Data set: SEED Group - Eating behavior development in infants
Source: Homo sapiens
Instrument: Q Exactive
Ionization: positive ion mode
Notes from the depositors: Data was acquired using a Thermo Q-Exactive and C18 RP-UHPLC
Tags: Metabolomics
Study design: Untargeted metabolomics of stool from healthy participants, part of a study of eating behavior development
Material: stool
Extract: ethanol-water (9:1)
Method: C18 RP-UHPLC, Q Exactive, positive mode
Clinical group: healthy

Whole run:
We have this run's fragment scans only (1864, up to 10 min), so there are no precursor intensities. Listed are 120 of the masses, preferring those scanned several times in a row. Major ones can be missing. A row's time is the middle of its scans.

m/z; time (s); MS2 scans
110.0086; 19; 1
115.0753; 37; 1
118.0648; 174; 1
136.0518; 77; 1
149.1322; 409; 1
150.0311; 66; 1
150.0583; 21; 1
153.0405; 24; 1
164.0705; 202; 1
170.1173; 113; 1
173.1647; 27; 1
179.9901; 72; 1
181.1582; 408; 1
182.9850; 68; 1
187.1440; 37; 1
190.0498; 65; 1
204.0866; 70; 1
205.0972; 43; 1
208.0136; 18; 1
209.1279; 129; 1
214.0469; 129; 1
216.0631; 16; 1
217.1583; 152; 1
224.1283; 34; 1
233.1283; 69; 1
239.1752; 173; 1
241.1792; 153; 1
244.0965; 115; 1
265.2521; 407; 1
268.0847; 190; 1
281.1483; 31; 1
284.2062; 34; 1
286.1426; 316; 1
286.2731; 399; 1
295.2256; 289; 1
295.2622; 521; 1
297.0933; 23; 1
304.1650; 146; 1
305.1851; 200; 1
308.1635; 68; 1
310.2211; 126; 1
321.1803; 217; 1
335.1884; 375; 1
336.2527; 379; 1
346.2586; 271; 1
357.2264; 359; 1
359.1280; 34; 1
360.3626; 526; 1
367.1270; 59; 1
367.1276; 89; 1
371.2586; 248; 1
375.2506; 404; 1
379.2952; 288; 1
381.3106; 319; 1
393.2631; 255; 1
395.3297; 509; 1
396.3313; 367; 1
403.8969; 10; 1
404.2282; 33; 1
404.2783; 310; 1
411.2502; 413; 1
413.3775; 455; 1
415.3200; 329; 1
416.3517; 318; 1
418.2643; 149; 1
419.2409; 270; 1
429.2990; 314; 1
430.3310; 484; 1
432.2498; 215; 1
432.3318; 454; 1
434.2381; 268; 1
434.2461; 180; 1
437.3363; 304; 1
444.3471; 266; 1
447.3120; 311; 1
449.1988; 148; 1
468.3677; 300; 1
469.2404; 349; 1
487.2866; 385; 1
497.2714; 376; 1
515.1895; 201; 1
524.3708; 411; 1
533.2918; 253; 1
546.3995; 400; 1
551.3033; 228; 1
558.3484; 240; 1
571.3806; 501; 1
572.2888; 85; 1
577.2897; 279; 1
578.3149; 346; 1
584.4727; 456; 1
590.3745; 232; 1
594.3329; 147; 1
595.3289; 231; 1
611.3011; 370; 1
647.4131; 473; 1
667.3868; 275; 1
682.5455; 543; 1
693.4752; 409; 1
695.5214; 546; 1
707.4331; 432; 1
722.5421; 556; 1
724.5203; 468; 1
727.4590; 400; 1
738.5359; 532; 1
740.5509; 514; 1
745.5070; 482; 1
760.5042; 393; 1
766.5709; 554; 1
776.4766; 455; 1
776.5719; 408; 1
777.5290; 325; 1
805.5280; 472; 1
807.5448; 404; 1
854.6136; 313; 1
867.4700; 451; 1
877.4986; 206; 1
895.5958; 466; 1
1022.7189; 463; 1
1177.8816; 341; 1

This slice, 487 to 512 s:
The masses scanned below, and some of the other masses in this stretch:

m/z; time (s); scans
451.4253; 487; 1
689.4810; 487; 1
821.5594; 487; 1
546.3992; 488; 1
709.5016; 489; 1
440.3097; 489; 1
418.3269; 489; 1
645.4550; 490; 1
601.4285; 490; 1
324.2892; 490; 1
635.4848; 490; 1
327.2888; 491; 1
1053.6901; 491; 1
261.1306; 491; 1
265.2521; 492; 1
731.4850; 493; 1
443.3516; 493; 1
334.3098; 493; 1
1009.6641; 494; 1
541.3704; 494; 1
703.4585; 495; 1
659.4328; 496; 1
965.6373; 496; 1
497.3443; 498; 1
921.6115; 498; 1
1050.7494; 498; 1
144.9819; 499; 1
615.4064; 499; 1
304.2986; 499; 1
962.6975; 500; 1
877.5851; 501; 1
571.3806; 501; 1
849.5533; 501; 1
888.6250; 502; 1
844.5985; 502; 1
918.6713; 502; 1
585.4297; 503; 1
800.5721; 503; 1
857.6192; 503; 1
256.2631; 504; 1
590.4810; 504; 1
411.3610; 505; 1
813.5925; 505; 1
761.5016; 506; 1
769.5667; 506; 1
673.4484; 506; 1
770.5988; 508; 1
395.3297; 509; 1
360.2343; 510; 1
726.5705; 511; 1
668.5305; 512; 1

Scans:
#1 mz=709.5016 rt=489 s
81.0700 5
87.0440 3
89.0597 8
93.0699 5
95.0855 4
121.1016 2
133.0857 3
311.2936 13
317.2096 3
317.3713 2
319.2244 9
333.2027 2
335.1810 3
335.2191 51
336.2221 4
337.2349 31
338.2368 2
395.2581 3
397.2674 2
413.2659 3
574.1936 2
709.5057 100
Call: Small ions: 95.0855 C7H11+, 93.0699 C7H9+, 89.0597 C4H9O2+, 87.0440 C4H7O2+, 81.0700 C6H9+. Commonly read as 89.0597 (polyethylene glycol unit), though other structures fit. Formula candidates: C42H70NaO7+ 0.10. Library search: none.

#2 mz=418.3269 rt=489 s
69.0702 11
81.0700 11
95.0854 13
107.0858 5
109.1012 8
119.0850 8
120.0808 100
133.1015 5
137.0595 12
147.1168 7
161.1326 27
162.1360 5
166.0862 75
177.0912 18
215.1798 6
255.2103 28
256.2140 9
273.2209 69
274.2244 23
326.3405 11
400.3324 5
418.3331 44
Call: Small ions: 161.1326 C12H17+, 147.1168 C11H15+, 120.0808 C8H10N+, 119.0850 C9H11+, 109.1012 C8H13+, 107.0858 C8H11+, 95.0854 C7H11+, 81.0700 C6H9+, 69.0702 C5H9+. Commonly read as 120.0808 (phenylalanine immonium), though other structures fit. No confident formula. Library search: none.

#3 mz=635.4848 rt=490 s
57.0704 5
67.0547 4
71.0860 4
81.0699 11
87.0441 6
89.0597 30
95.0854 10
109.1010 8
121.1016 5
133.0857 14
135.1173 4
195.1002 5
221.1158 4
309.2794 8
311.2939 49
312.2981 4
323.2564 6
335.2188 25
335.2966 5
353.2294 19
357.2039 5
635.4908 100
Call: Small ions: 135.1173 C10H15+, 121.1016 C9H13+, 109.1010 C8H13+, 95.0854 C7H11+, 89.0597 C4H9O2+, 87.0441 C4H7O2+, 81.0699 C6H9+, 71.0860 C5H11+, 67.0547 C5H7+, 57.0704 C4H9+. Commonly read as 89.0597 (polyethylene glycol unit), though other structures fit. No confident formula. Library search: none.

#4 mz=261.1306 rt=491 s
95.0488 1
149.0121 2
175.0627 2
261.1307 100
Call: Composition C10H22NaO6+; not identified further. Another ion of the same compound would help confirm this.

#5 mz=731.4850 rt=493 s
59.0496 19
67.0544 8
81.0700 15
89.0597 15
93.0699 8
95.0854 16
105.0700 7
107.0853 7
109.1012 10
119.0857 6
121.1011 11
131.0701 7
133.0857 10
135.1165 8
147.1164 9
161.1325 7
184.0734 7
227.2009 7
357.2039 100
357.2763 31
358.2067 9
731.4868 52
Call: Small ions: 161.1325 C12H17+, 147.1164 C11H15+, 135.1165 C10H15+, 121.1011 C9H13+, 119.0857 C9H11+, 109.1012 C8H13+, 107.0853 C8H11+, 105.0700 C8H9+, 95.0854 C7H11+, 93.0699 C7H9+, 89.0597 C4H9O2+, 81.0700 C6H9+, 67.0544 C5H7+, 59.0496 C3H7O+. Commonly read as 89.0597 (polyethylene glycol unit), though other structures fit. No confident formula. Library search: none.

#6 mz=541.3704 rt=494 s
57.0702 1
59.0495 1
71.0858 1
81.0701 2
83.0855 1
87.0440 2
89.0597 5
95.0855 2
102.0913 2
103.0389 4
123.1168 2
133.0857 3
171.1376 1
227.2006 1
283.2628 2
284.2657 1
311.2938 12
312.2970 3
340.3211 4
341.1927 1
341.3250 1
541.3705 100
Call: Ion formula probably C28H54NaO8+.
Peak formulas, by exact mass:
  m/z 541.3705 precursor
  m/z 341.1927 C16H30NaO6+
  m/z 311.2938 C20H39O2+
  m/z 283.2628 C18H35O2+
  m/z 227.2006 C14H27O2+
  m/z 171.1376 C10H19O2+
  m/z 123.1168 C9H15+
  m/z 103.0389 C4H7O3+
  m/z 95.0855 C7H11+
  m/z 87.0440 C4H7O2+
  m/z 83.0855 C6H11+
  m/z 81.0701 C6H9+
  m/z 71.0858 C5H11+
  m/z 59.0495 C3H7O+
  m/z 57.0702 C4H9+

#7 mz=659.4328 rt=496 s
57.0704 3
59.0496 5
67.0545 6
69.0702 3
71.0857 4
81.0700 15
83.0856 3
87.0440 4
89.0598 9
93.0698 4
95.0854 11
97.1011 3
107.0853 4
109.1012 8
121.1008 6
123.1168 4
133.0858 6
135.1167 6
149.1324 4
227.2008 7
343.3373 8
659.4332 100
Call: Likely formula C33H64O11 ([M+Na]+, ion C33H64NaO11+). Another ion of the same compound would help confirm this.
Peak formulas, by exact mass:
  m/z 659.4332 precursor
  m/z 343.3373 C25H43+
  m/z 227.2008 C14H27O2+
  m/z 149.1324 C11H17+
  m/z 135.1167 C10H15+
  m/z 133.0858 C6H13O3+
  m/z 123.1168 C9H15+
  m/z 121.1008 C9H13+
  m/z 109.1012 C8H13+
  m/z 107.0853 C8H11+
  m/z 97.1011 C7H13+
  m/z 95.0854 C7H11+
  m/z 93.0698 C7H9+
  m/z 89.0598 C4H9O2+
  m/z 87.0440 C4H7O2+
  m/z 83.0856 C6H11+
  m/z 81.0700 C6H9+
  m/z 71.0857 C5H11+
  m/z 69.0702 C5H9+
  m/z 67.0545 C5H7+
  m/z 59.0496 C3H7O+
  m/z 57.0704 C4H9+

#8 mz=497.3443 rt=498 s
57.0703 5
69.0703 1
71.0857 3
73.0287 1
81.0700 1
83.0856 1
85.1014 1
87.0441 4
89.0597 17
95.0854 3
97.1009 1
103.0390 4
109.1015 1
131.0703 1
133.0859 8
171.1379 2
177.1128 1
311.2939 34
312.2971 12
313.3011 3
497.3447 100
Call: Likely formula C26H50O7 ([M+Na]+, ion C26H50NaO7+).
Peak formulas, by exact mass:
  m/z 497.3447 precursor
  m/z 311.2939 C20H39O2+
  m/z 171.1379 C10H19O2+
  m/z 103.0390 C4H7O3+
  m/z 95.0854 C7H11+
  m/z 87.0441 C4H7O2+
  m/z 71.0857 C5H11+
  m/z 57.0703 C4H9+

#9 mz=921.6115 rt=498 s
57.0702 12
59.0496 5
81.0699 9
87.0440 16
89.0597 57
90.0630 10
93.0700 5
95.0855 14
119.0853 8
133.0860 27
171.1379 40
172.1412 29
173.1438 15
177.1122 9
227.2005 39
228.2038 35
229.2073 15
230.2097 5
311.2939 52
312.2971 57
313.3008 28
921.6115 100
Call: Likely formula C46H90O16 ([M+Na]+, ion C46H90NaO16+). Another ion of the same compound would help confirm this.
Peak formulas, by exact mass:
  m/z 921.6115 precursor
  m/z 311.2939 C20H39O2+
  m/z 227.2005 C14H27O2+
  m/z 177.1122 C8H17O4+
  m/z 171.1379 C10H19O2+
  m/z 133.0860 C6H13O3+
  m/z 119.0853 C9H11+
  m/z 95.0855 C7H11+
  m/z 93.0700 C7H9+
  m/z 89.0597 C4H9O2+
  m/z 87.0440 C4H7O2+
  m/z 81.0699 C6H9+
  m/z 59.0496 C3H7O+
  m/z 57.0702 C4H9+

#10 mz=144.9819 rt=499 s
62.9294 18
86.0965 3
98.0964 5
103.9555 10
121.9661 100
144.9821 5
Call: Likely inorganic or metal-containing ion.

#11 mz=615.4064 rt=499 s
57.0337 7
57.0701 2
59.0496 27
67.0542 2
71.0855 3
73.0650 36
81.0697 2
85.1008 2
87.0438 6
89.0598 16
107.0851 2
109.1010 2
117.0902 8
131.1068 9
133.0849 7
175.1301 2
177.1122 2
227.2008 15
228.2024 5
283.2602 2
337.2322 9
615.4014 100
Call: Small ions: 131.1068 C7H15O2+, 109.1010 C8H13+, 107.0851 C8H11+, 89.0598 C4H9O2+, 87.0438 C4H7O2+, 85.1008 C6H13+, 81.0697 C6H9+, 73.0650 C4H9O+, 71.0855 C5H11+, 67.0542 C5H7+, 59.0496 C3H7O+, 57.0701 C4H9+, 57.0337 C3H5O+. Commonly read as 89.0598 (polyethylene glycol unit), though other structures fit. No confident formula. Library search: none.

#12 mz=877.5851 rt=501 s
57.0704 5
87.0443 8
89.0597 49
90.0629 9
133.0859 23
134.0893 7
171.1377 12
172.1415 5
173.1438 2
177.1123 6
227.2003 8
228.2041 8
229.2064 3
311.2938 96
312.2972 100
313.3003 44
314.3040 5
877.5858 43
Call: Ion formula probably C44H86NaO15+. Another ion of the same compound would help confirm this.
Peak formulas, by exact mass:
  m/z 877.5858 precursor
  m/z 311.2938 C20H39O2+
  m/z 227.2003 C14H27O2+
  m/z 177.1123 C8H17O4+
  m/z 171.1377 C10H19O2+
  m/z 133.0859 C6H13O3+
  m/z 89.0597 C4H9O2+
  m/z 87.0443 C4H7O2+
  m/z 57.0704 C4H9+

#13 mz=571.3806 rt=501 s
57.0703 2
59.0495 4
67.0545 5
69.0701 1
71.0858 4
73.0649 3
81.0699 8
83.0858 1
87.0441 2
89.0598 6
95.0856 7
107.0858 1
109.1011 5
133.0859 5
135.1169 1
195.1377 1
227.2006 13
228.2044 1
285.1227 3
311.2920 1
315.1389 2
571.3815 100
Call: Small ions: 135.1169 C10H15+, 133.0859 C6H13O3+, 109.1011 C8H13+, 107.0858 C8H11+, 95.0856 C7H11+, 89.0598 C4H9O2+, 87.0441 C4H7O2+, 83.0858 C6H11+, 81.0699 C6H9+, 73.0649 C4H9O+, 71.0858 C5H11+, 69.0701 C5H9+, 67.0545 C5H7+, 59.0495 C3H7O+, 57.0703 C4H9+. Commonly read as 133.0859 (polyethylene glycol unit), 89.0598 (polyethylene glycol unit), though other structures fit. No confident formula. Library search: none.

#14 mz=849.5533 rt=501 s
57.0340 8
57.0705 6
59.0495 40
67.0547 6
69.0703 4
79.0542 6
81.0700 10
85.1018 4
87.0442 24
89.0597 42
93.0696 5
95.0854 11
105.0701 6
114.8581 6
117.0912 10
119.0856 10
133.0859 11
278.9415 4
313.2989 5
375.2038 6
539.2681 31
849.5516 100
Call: Likely formula C42H82O15 ([M+Na]+, ion C42H82NaO15+).
Ranked candidates for C42H82O15 [M+Na]+:
  CCCCCCCCCCCCCCCCCC(=O)OCCOCCOCCOCCOCCOCCOCCOCCOCCOCCOCCOCC(=O)O: 0.49
  none of these: 0.51
Peak formulas, by exact mass:
  m/z 849.5516 precursor
  m/z 133.0859 C6H13O3+
  m/z 119.0856 C9H11+
  m/z 117.0912 C6H13O2+
  m/z 105.0701 C8H9+
  m/z 95.0854 C7H11+
  m/z 93.0696 C7H9+
  m/z 89.0597 C4H9O2+
  m/z 87.0442 C4H7O2+
  m/z 85.1018 C6H13+
  m/z 81.0700 C6H9+
  m/z 79.0542 C6H7+
  m/z 69.0703 C5H9+
  m/z 67.0547 C5H7+
  m/z 59.0495 C3H7O+
  m/z 57.0705 C4H9+
  m/z 57.0340 C3H5O+

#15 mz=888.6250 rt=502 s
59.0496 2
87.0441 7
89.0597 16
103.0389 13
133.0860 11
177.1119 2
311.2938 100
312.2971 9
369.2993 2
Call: [M+NH4]+ of C44H86O16; a weak lead is CCCCCCCCCCCCCCCCCC(=O)OCCOCCOCCOCCOCCOCCOCCOCCOCCOCCOCCOCCOCC(=O)O or something close to it. Class: Carboxylic acids and derivatives.
Peak formulas, by exact mass:
  m/z 311.2938 C20H39O2+
  m/z 133.0860 C6H13O3+
  m/z 103.0389 C4H7O3+
  m/z 89.0597 C4H9O2+
  m/z 87.0441 C4H7O2+

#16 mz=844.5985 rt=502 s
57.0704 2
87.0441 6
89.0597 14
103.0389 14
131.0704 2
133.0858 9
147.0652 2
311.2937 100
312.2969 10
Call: Comes out with scan 14, and the two masses fit one molecule, C42H82O15, as [M+Na]+ there and [M+NH4]+ here. [M+NH4]+ of C42H82O15; a weak lead is CCCCCCCCCCCCCCCCCC(=O)OCCOCCOCCOCCOCCOCCOCCOCCOCCOCCOCCOCC(=O)O or something close to it. Class: Carboxylic acids and derivatives.
Peak formulas, by exact mass:
  m/z 311.2937 C20H39O2+
  m/z 133.0858 C6H13O3+
  m/z 103.0389 C4H7O3+
  m/z 89.0597 C4H9O2+
  m/z 87.0441 C4H7O2+

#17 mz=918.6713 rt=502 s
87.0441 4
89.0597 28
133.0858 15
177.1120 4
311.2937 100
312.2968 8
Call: [M+NH4]+ of C46H92O16; probably CCCCCCCCCCCCCCCCCC(=O)OCCOCCOCCOCCOCCOCCOCCOCCOCCOCCOCCOCCOCCOCCO or a near isomer.
Peak formulas, by exact mass:
  m/z 311.2937 C20H39O2+
  m/z 133.0858 C6H13O3+
  m/z 89.0597 C4H9O2+
  m/z 87.0441 C4H7O2+

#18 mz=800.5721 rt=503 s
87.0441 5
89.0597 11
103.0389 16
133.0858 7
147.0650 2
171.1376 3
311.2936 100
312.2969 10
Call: [M+NH4]+ of C40H78O14; probably CCCCCCCCCCCCCCCCCC(=O)OCCOCCOCCOCCOCCOCCOCCOCCOCCOCCOCC(=O)O or a near isomer. Class: Carboxylic acids and derivatives.
Peak formulas, by exact mass:
  m/z 311.2936 C20H39O2+
  m/z 133.0858 C6H13O3+
  m/z 103.0389 C4H7O3+
  m/z 89.0597 C4H9O2+
  m/z 87.0441 C4H7O2+

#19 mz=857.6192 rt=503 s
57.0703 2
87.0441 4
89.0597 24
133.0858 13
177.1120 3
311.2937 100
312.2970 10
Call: Ion formula probably C44H89O15+.
Peak formulas, by exact mass:
  m/z 311.2937 C20H39O2+
  m/z 133.0858 C6H13O3+
  m/z 89.0597 C4H9O2+

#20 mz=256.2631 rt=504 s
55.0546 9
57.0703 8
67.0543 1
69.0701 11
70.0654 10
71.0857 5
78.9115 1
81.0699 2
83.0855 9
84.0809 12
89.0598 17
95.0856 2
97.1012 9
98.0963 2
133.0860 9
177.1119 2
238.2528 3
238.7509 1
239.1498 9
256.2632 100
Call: Likely formula C16H33NO ([M+H]+, ion C16H34NO+).
Peak formulas, by exact mass:
  m/z 256.2632 precursor
  m/z 238.2528 C16H32N+ loss of H2O
  m/z 98.0963 C6H12N+
  m/z 97.1012 C7H13+
  m/z 95.0856 C7H11+
  m/z 84.0809 C5H10N+
  m/z 83.0855 C6H11+
  m/z 81.0699 C6H9+
  m/z 71.0857 C5H11+
  m/z 70.0654 C4H8N+
  m/z 69.0701 C5H9+
  m/z 67.0543 C5H7+
  m/z 57.0703 C4H9+
  m/z 55.0546 C4H7+

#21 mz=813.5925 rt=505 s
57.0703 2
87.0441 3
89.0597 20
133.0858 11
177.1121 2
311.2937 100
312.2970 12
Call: [M+H]+ of C42H84O14; a weak lead is CCCCCCCCCCCCCCCCCC(=O)OCCOCCOCCOCCOCCOCCOCCOCCOCCOCCOCCOCCO or something close to it.
Peak formulas, by exact mass:
  m/z 311.2937 C20H39O2+
  m/z 133.0858 C6H13O3+
  m/z 89.0597 C4H9O2+

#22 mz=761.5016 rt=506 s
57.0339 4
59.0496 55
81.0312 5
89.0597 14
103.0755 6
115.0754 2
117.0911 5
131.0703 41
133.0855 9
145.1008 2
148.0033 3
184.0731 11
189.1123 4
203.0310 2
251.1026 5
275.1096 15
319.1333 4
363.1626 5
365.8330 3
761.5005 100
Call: [M+Na]+ of C38H74O13; a weak lead is CCCCCCCCCCCCCCCCCC(=O)OCCOCCOCCOCCOCCOCCOCCOCCOCCOCC(=O)O or something close to it. A better scan would help confirm this.
Peak formulas, by exact mass:
  m/z 761.5005 precursor
  m/z 363.1626 C14H28NaO9+
  m/z 319.1333 C21H19O3+
  m/z 275.1096 C10H20NaO7+
  m/z 189.1123 C9H17O4+
  m/z 145.1008 C11H13+
  m/z 133.0855 C6H13O3+
  m/z 131.0703 C6H11O3+
  m/z 117.0911 C6H13O2+
  m/z 115.0754 C6H11O2+
  m/z 103.0755 C5H11O2+
  m/z 89.0597 C4H9O2+
  m/z 81.0312 C3H6NaO+
  m/z 59.0496 C3H7O+
  m/z 57.0339 C3H5O+

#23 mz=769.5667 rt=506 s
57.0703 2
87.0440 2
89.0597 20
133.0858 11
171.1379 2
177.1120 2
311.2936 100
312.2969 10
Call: [M+H]+ of C40H80O13; a weak lead is CCCCCCCCCCCCCCCCCC(=O)OCCOCCOCCOCCOCCOCCOCCOCCOCCOCCOCCO or something close to it.
Peak formulas, by exact mass:
  m/z 311.2936 C20H39O2+
  m/z 133.0858 C6H13O3+
  m/z 89.0597 C4H9O2+

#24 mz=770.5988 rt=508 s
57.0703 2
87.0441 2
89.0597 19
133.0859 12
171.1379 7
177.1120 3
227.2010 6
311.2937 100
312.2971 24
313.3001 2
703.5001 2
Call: [M+NH4]+ of C40H80O12; a weak lead is CCCCCCCCCCCCCCCCCC(=O)OCCOCCOCCOCCOCCOCCOCCOCCOCCOCCOCC or something close to it.
Peak formulas, by exact mass:
  m/z 311.2937 C20H39O2+
  m/z 227.2010 C14H27O2+
  m/z 171.1379 C10H19O2+
  m/z 133.0859 C6H13O3+
  m/z 89.0597 C4H9O2+

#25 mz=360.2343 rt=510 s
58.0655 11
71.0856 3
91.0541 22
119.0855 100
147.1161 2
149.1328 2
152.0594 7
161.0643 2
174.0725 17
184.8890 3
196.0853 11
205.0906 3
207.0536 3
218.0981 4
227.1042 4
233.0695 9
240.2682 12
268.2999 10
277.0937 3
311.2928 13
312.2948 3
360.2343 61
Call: Small ions: 119.0855 C9H11+, 91.0541 C7H7+, 58.0655 C3H8N+. Commonly read as 91.0541 (benzyl or tropylium), though other structures fit. Formula candidates: C22H34NOS+ 0.14. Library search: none.

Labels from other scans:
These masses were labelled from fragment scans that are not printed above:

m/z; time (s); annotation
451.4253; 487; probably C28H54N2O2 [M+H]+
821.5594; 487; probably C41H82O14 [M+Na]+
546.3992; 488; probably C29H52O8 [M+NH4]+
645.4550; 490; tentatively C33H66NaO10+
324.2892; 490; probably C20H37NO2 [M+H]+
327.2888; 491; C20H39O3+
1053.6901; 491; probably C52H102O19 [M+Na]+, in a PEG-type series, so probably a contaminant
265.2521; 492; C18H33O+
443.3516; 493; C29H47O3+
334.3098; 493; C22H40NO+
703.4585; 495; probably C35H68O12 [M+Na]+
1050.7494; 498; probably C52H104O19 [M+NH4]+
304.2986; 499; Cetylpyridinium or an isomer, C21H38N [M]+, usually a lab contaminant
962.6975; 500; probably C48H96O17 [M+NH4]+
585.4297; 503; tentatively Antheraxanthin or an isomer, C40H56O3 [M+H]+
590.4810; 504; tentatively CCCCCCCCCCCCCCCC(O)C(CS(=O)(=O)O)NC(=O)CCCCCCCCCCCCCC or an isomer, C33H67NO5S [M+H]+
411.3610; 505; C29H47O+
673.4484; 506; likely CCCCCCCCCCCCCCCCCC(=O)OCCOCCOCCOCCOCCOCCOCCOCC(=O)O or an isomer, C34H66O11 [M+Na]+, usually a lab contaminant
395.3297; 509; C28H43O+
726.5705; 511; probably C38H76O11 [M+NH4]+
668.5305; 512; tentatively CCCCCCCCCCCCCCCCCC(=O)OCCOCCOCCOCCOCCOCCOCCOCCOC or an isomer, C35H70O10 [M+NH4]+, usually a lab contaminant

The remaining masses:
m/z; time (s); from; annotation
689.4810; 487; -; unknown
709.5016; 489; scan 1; unknown
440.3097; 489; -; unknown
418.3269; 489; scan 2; unknown
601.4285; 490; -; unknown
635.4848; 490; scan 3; unknown
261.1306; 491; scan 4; probably C10H22NaO6+
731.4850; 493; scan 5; unknown
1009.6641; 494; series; probably a PEG-type polymer or detergent, one of a series 44.026 Da apart in neutral mass
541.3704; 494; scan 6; tentatively C28H54NaO8+
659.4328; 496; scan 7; probably C33H64O11 [M+Na]+
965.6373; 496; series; probably a PEG-type polymer or detergent, one of a series 44.026 Da apart in neutral mass
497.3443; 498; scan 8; probably C26H50O7 [M+Na]+
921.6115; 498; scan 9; probably C46H90O16 [M+Na]+, in a PEG-type series, so probably a contaminant
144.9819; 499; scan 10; probably an inorganic or metal-containing ion
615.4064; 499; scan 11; unknown
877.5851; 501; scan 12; tentatively C44H86NaO15+, in a PEG-type series, so probably a contaminant
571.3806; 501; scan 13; unknown
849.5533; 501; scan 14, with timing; probably [M+Na]+ of the molecule that gives 844.5985 (C42H82O15), usually a lab contaminant
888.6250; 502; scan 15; tentatively CCCCCCCCCCCCCCCCCC(=O)OCCOCCOCCOCCOCCOCCOCCOCCOCCOCCOCCOCCOCC(=O)O or an isomer, C44H86O16 [M+NH4]+, usually a lab contaminant
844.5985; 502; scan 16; tentatively CCCCCCCCCCCCCCCCCC(=O)OCCOCCOCCOCCOCCOCCOCCOCCOCCOCCOCCOCC(=O)O or an isomer, C42H82O15 [M+NH4]+, usually a lab contaminant
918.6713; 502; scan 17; likely CCCCCCCCCCCCCCCCCC(=O)OCCOCCOCCOCCOCCOCCOCCOCCOCCOCCOCCOCCOCCOCCO or an isomer, C46H92O16 [M+NH4]+, usually a lab contaminant
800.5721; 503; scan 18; likely CCCCCCCCCCCCCCCCCC(=O)OCCOCCOCCOCCOCCOCCOCCOCCOCCOCCOCC(=O)O or an isomer, C40H78O14 [M+NH4]+, usually a lab contaminant
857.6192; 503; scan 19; tentatively C44H89O15+
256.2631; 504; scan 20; probably C16H33NO [M+H]+
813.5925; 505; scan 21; tentatively CCCCCCCCCCCCCCCCCC(=O)OCCOCCOCCOCCOCCOCCOCCOCCOCCOCCOCCOCCO or an isomer, C42H84O14 [M+H]+, usually a lab contaminant
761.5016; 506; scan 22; tentatively CCCCCCCCCCCCCCCCCC(=O)OCCOCCOCCOCCOCCOCCOCCOCCOCCOCC(=O)O or an isomer, C38H74O13 [M+Na]+, usually a lab contaminant
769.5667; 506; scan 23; tentatively CCCCCCCCCCCCCCCCCC(=O)OCCOCCOCCOCCOCCOCCOCCOCCOCCOCCOCCO or an isomer, C40H80O13 [M+H]+, usually a lab contaminant
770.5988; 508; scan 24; tentatively CCCCCCCCCCCCCCCCCC(=O)OCCOCCOCCOCCOCCOCCOCCOCCOCCOCCOCC or an isomer, C40H80O12 [M+NH4]+, usually a lab contaminant
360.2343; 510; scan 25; unknown

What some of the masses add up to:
- At 502 s, 2 masses probably come from one molecule, tentatively CCCCCCCCCCCCCCCCCC(=O)OCCOCCOCCOCCOCCOCCOCCOCCOCCOCCOCCOCC(=O)O or an isomer (C42H82O15), usually a lab contaminant: 844.5985 [M+NH4]+ and 849.5533 [M+Na]+.